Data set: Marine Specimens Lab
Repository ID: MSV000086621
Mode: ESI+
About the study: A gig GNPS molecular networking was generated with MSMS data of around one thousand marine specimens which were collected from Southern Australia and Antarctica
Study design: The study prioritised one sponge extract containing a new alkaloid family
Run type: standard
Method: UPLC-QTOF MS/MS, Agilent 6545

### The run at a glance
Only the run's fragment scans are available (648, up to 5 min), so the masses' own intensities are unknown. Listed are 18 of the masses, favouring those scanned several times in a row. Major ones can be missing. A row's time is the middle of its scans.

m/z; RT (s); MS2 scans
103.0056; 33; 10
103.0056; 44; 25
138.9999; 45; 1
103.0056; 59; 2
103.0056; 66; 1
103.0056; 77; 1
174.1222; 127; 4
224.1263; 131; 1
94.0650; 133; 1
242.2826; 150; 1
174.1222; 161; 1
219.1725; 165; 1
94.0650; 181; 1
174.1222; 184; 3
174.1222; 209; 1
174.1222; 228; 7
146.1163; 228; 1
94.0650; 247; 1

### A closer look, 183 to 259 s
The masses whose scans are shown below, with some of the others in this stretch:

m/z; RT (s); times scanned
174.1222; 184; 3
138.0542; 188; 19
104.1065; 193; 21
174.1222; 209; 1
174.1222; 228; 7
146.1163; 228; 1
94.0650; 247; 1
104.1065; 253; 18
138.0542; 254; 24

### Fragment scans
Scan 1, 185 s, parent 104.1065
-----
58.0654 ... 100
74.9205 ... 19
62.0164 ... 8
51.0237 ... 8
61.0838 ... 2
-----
Ion formula C5H14NO+; adduct and structure open. Confidence 1.00. Class: Organonitrogen compounds.
Peak formulas, by exact mass: 58.0654 C3H8N+ loss of C2H6O

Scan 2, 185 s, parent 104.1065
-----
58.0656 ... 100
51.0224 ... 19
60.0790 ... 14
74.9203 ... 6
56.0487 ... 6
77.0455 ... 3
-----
Ion formula C5H14NO+; adduct and structure open. Confidence 1.00.
Peak formulas, by exact mass: 58.0656 C3H8N+ loss of C2H6O; 56.0487 C3H6N+

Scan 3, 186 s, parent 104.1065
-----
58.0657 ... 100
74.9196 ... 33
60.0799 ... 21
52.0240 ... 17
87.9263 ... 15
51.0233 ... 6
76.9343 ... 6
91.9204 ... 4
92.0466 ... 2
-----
Ion formula C5H14NO+; adduct and structure open. Confidence 1.00.
Peak formulas, by exact mass: 60.0799 C3H10N+ loss of C2H4O; 58.0657 C3H8N+ loss of C2H6O

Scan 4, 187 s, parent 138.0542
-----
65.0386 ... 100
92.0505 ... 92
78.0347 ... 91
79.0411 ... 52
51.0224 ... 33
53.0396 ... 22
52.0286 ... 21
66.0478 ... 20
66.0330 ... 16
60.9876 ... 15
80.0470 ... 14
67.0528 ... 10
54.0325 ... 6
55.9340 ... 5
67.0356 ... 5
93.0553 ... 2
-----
Ion formula C7H8NO2+; adduct and structure open. Confidence 1.00.
Peak formulas, by exact mass: 92.0505 C6H6N+ loss of CH2O2; 78.0347 C5H4N+ loss of C2H4O2; 67.0528 C5H7+ loss of C2HNO2; 66.0330 C4H4N+ loss of C3H4O2; 65.0386 C5H5+ loss of C2H3NO2; 53.0396 C4H5+ loss of C3H3NO2; 51.0224 C4H3+ loss of C3H5NO2

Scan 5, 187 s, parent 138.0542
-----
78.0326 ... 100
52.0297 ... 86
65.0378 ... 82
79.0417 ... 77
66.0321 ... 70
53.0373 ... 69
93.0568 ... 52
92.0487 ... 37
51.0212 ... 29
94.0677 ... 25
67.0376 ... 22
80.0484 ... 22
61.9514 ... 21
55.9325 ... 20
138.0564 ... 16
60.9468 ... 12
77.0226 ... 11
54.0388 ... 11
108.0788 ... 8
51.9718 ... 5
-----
Ion formula C7H8NO2+; adduct and structure open. Confidence 1.00.
Peak formulas, by exact mass: 138.0564 precursor; 92.0487 C6H6N+ loss of CH2O2; 80.0484 C5H6N+ loss of C2H2O2; 78.0326 C5H4N+ loss of C2H4O2; 65.0378 C5H5+ loss of C2H3NO2; 53.0373 C4H5+ loss of C3H3NO2

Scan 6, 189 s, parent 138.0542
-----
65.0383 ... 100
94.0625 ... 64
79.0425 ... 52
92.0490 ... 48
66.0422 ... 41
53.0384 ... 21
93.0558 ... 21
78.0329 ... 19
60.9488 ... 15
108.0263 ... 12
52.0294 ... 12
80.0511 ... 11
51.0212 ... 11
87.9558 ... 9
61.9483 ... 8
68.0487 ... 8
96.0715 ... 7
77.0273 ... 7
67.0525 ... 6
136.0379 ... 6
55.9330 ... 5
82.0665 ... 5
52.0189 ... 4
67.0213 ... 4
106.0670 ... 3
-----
Ion formula C7H8NO2+; adduct and structure open. Confidence 1.00.
Peak formulas, by exact mass: 92.0490 C6H6N+ loss of CH2O2; 82.0665 C5H8N+ loss of C2O2; 78.0329 C5H4N+ loss of C2H4O2; 65.0383 C5H5+ loss of C2H3NO2; 53.0384 C4H5+ loss of C3H3NO2; 52.0189 C3H2N+ loss of C4H6O2

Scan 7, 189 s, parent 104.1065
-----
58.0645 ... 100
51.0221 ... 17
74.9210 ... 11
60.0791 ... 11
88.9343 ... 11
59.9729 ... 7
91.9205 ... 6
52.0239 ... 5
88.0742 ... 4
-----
Ion formula C5H14NO+; adduct and structure open. Confidence 1.00. Class: Organonitrogen compounds.
Peak formulas, by exact mass: 88.0742 C4H10NO+ loss of CH4; 58.0645 C3H8N+ loss of C2H6O

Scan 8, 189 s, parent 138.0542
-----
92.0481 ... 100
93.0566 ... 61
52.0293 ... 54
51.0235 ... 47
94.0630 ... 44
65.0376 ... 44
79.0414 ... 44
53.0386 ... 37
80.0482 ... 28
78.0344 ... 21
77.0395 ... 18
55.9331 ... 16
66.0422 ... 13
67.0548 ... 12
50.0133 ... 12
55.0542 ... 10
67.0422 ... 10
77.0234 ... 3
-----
Ion formula C7H8NO2+; adduct and structure open. Confidence 1.00.
Peak formulas, by exact mass: 92.0481 C6H6N+ loss of CH2O2; 80.0482 C5H6N+ loss of C2H2O2; 78.0344 C5H4N+ loss of C2H4O2; 77.0395 C6H5+ loss of CH3NO2; 67.0548 C5H7+ loss of C2HNO2; 65.0376 C5H5+ loss of C2H3NO2; 55.0542 C4H7+ loss of C3HNO2; 53.0386 C4H5+ loss of C3H3NO2; 51.0235 C4H3+ loss of C3H5NO2

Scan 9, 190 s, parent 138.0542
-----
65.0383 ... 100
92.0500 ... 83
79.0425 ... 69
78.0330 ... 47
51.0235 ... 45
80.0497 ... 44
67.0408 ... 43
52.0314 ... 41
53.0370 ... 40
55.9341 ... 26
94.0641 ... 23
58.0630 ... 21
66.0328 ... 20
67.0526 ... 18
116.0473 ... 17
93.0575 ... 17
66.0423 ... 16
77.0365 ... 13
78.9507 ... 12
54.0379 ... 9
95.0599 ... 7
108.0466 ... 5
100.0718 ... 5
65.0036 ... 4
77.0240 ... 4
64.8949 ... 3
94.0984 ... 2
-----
Ion formula C7H8NO2+; adduct and structure open. Confidence 1.00.
Peak formulas, by exact mass: 94.0641 C6H8N+ loss of CO2; 92.0500 C6H6N+ loss of CH2O2; 80.0497 C5H6N+ loss of C2H2O2; 78.0330 C5H4N+ loss of C2H4O2; 66.0328 C4H4N+ loss of C3H4O2; 65.0383 C5H5+ loss of C2H3NO2; 53.0370 C4H5+ loss of C3H3NO2; 51.0235 C4H3+ loss of C3H5NO2

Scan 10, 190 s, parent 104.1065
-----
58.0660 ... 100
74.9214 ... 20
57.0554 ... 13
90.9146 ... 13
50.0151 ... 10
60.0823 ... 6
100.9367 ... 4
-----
Ion formula C5H14NO+; adduct and structure open. Confidence 1.00.
Peak formulas, by exact mass: 58.0660 C3H8N+ loss of C2H6O

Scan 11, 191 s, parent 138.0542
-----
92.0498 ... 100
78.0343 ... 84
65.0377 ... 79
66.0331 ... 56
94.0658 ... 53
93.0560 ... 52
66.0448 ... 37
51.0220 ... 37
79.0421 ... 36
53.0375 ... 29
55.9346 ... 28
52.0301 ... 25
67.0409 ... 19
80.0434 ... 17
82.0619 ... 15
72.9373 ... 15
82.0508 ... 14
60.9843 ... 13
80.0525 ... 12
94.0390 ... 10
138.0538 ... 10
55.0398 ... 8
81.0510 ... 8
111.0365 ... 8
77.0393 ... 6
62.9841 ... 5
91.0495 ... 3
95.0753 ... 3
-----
Ion formula C7H8NO2+; adduct and structure open. Confidence 1.00.
Peak formulas, by exact mass: 138.0538 precursor; 94.0658 C6H8N+ loss of CO2; 92.0498 C6H6N+ loss of CH2O2; 78.0343 C5H4N+ loss of C2H4O2; 77.0393 C6H5+ loss of CH3NO2; 66.0331 C4H4N+ loss of C3H4O2; 65.0377 C5H5+ loss of C2H3NO2; 53.0375 C4H5+ loss of C3H3NO2; 51.0220 C4H3+ loss of C3H5NO2

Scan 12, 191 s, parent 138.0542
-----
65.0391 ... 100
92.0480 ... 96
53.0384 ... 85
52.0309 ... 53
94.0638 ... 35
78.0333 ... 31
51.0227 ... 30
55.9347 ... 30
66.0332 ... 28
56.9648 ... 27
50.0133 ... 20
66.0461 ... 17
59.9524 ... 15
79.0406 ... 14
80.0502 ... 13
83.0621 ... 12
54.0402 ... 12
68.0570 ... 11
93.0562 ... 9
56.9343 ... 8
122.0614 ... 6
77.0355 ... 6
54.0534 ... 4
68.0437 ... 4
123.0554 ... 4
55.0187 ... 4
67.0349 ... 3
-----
Ion formula C7H8NO2+; adduct and structure open. Confidence 1.00. Class: Pyridines and derivatives.
Peak formulas, by exact mass: 94.0638 C6H8N+ loss of CO2; 92.0480 C6H6N+ loss of CH2O2; 80.0502 C5H6N+ loss of C2H2O2; 78.0333 C5H4N+ loss of C2H4O2; 66.0332 C4H4N+ loss of C3H4O2; 65.0391 C5H5+ loss of C2H3NO2; 53.0384 C4H5+ loss of C3H3NO2; 51.0227 C4H3+ loss of C3H5NO2

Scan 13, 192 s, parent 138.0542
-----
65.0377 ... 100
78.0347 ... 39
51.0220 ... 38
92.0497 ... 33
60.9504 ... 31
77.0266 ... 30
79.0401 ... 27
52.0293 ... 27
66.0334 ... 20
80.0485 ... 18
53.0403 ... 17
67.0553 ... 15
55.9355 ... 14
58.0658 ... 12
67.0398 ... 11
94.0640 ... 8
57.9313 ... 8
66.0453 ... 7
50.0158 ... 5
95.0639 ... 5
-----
Ion formula C7H8NO2+; adduct and structure open. Confidence 1.00. Class: Pyridines and derivatives.
Peak formulas, by exact mass: 94.0640 C6H8N+ loss of CO2; 92.0497 C6H6N+ loss of CH2O2; 80.0485 C5H6N+ loss of C2H2O2; 78.0347 C5H4N+ loss of C2H4O2; 67.0553 C5H7+ loss of C2HNO2; 66.0334 C4H4N+ loss of C3H4O2; 65.0377 C5H5+ loss of C2H3NO2; 51.0220 C4H3+ loss of C3H5NO2

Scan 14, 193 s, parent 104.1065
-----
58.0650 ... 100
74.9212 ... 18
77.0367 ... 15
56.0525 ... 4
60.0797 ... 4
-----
Ion formula C5H14NO+; adduct and structure open. Confidence 1.00.
Peak formulas, by exact mass: 58.0650 C3H8N+ loss of C2H6O

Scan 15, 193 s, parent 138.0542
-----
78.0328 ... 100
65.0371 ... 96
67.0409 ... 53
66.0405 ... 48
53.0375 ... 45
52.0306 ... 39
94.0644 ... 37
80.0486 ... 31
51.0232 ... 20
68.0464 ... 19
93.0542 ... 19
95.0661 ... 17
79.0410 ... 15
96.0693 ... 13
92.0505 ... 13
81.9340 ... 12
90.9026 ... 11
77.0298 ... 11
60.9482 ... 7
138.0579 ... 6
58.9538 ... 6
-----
Ion formula C7H8NO2+; adduct and structure open. Confidence 1.00.
Peak formulas, by exact mass: 94.0644 C6H8N+ loss of CO2; 92.0505 C6H6N+ loss of CH2O2; 80.0486 C5H6N+ loss of C2H2O2; 78.0328 C5H4N+ loss of C2H4O2; 65.0371 C5H5+ loss of C2H3NO2; 53.0375 C4H5+ loss of C3H3NO2; 51.0232 C4H3+ loss of C3H5NO2

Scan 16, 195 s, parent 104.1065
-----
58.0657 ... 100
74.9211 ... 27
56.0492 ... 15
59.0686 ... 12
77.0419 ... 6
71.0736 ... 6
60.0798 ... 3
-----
Ion formula C5H14NO+; adduct and structure open. Confidence 1.00. Class: Organonitrogen compounds.
Peak formulas, by exact mass: 58.0657 C3H8N+ loss of C2H6O; 56.0492 C3H6N+

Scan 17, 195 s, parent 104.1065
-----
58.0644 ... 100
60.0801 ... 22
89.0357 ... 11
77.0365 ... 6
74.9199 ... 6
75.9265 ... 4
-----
Ion formula C5H14NO+; adduct and structure open. Confidence 1.00.
Peak formulas, by exact mass: 60.0801 C3H10N+ loss of C2H4O; 58.0644 C3H8N+ loss of C2H6O

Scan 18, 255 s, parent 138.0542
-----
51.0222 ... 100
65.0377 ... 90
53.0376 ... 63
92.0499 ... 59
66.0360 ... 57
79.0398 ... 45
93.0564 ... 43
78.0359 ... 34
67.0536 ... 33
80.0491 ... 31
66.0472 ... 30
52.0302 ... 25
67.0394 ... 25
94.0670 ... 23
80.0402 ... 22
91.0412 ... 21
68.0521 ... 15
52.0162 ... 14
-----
Ion formula C7H8NO2+; adduct and structure open. Confidence 1.00.
Peak formulas, by exact mass: 92.0499 C6H6N+ loss of CH2O2; 80.0491 C5H6N+ loss of C2H2O2; 67.0536 C5H7+ loss of C2HNO2; 65.0377 C5H5+ loss of C2H3NO2; 53.0376 C4H5+ loss of C3H3NO2; 51.0222 C4H3+ loss of C3H5NO2

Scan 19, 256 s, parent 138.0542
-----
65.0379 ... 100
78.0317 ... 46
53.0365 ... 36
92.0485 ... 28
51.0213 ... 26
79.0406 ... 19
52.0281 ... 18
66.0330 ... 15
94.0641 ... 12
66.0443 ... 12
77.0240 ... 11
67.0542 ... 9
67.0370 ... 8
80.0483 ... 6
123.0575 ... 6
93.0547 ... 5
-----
[M+H]+, C7H7NO2, c1(C(=O)[O-])ccc[n+](C)c1, Trigonelline [level 2] No standard was run, so an isomer is possible.
Peak formulas, by exact mass: 94.0641 C6H8N+ loss of CO2; 92.0485 C6H6N+ loss of CH2O2; 80.0483 C5H6N+ loss of C2H2O2; 67.0542 C5H7+ loss of C2HNO2; 66.0330 C4H4N+ loss of C3H4O2; 65.0379 C5H5+ loss of C2H3NO2

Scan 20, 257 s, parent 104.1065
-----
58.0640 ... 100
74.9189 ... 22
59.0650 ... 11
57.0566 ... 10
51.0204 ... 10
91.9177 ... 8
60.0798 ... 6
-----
Ion formula C5H14NO+; adduct and structure open. Confidence 1.00.
Peak formulas, by exact mass: 60.0798 C3H10N+ loss of C2H4O; 58.0640 C3H8N+ loss of C2H6O

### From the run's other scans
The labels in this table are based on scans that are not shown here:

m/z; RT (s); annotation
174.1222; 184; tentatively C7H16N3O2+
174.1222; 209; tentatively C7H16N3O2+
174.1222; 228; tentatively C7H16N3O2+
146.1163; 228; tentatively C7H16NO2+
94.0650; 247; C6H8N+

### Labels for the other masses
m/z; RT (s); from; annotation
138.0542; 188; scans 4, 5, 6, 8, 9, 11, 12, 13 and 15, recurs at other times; C7H8NO2+ (perhaps background, or a peak's tail)
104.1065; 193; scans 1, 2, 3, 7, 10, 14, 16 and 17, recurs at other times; C5H14NO+ (perhaps background, or a peak's tail)
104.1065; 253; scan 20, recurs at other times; C5H14NO+ (perhaps background, or a peak's tail)
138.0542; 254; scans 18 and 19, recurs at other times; putatively Trigonelline, C7H7NO2 [M+H]+ (perhaps background, or a peak's tail)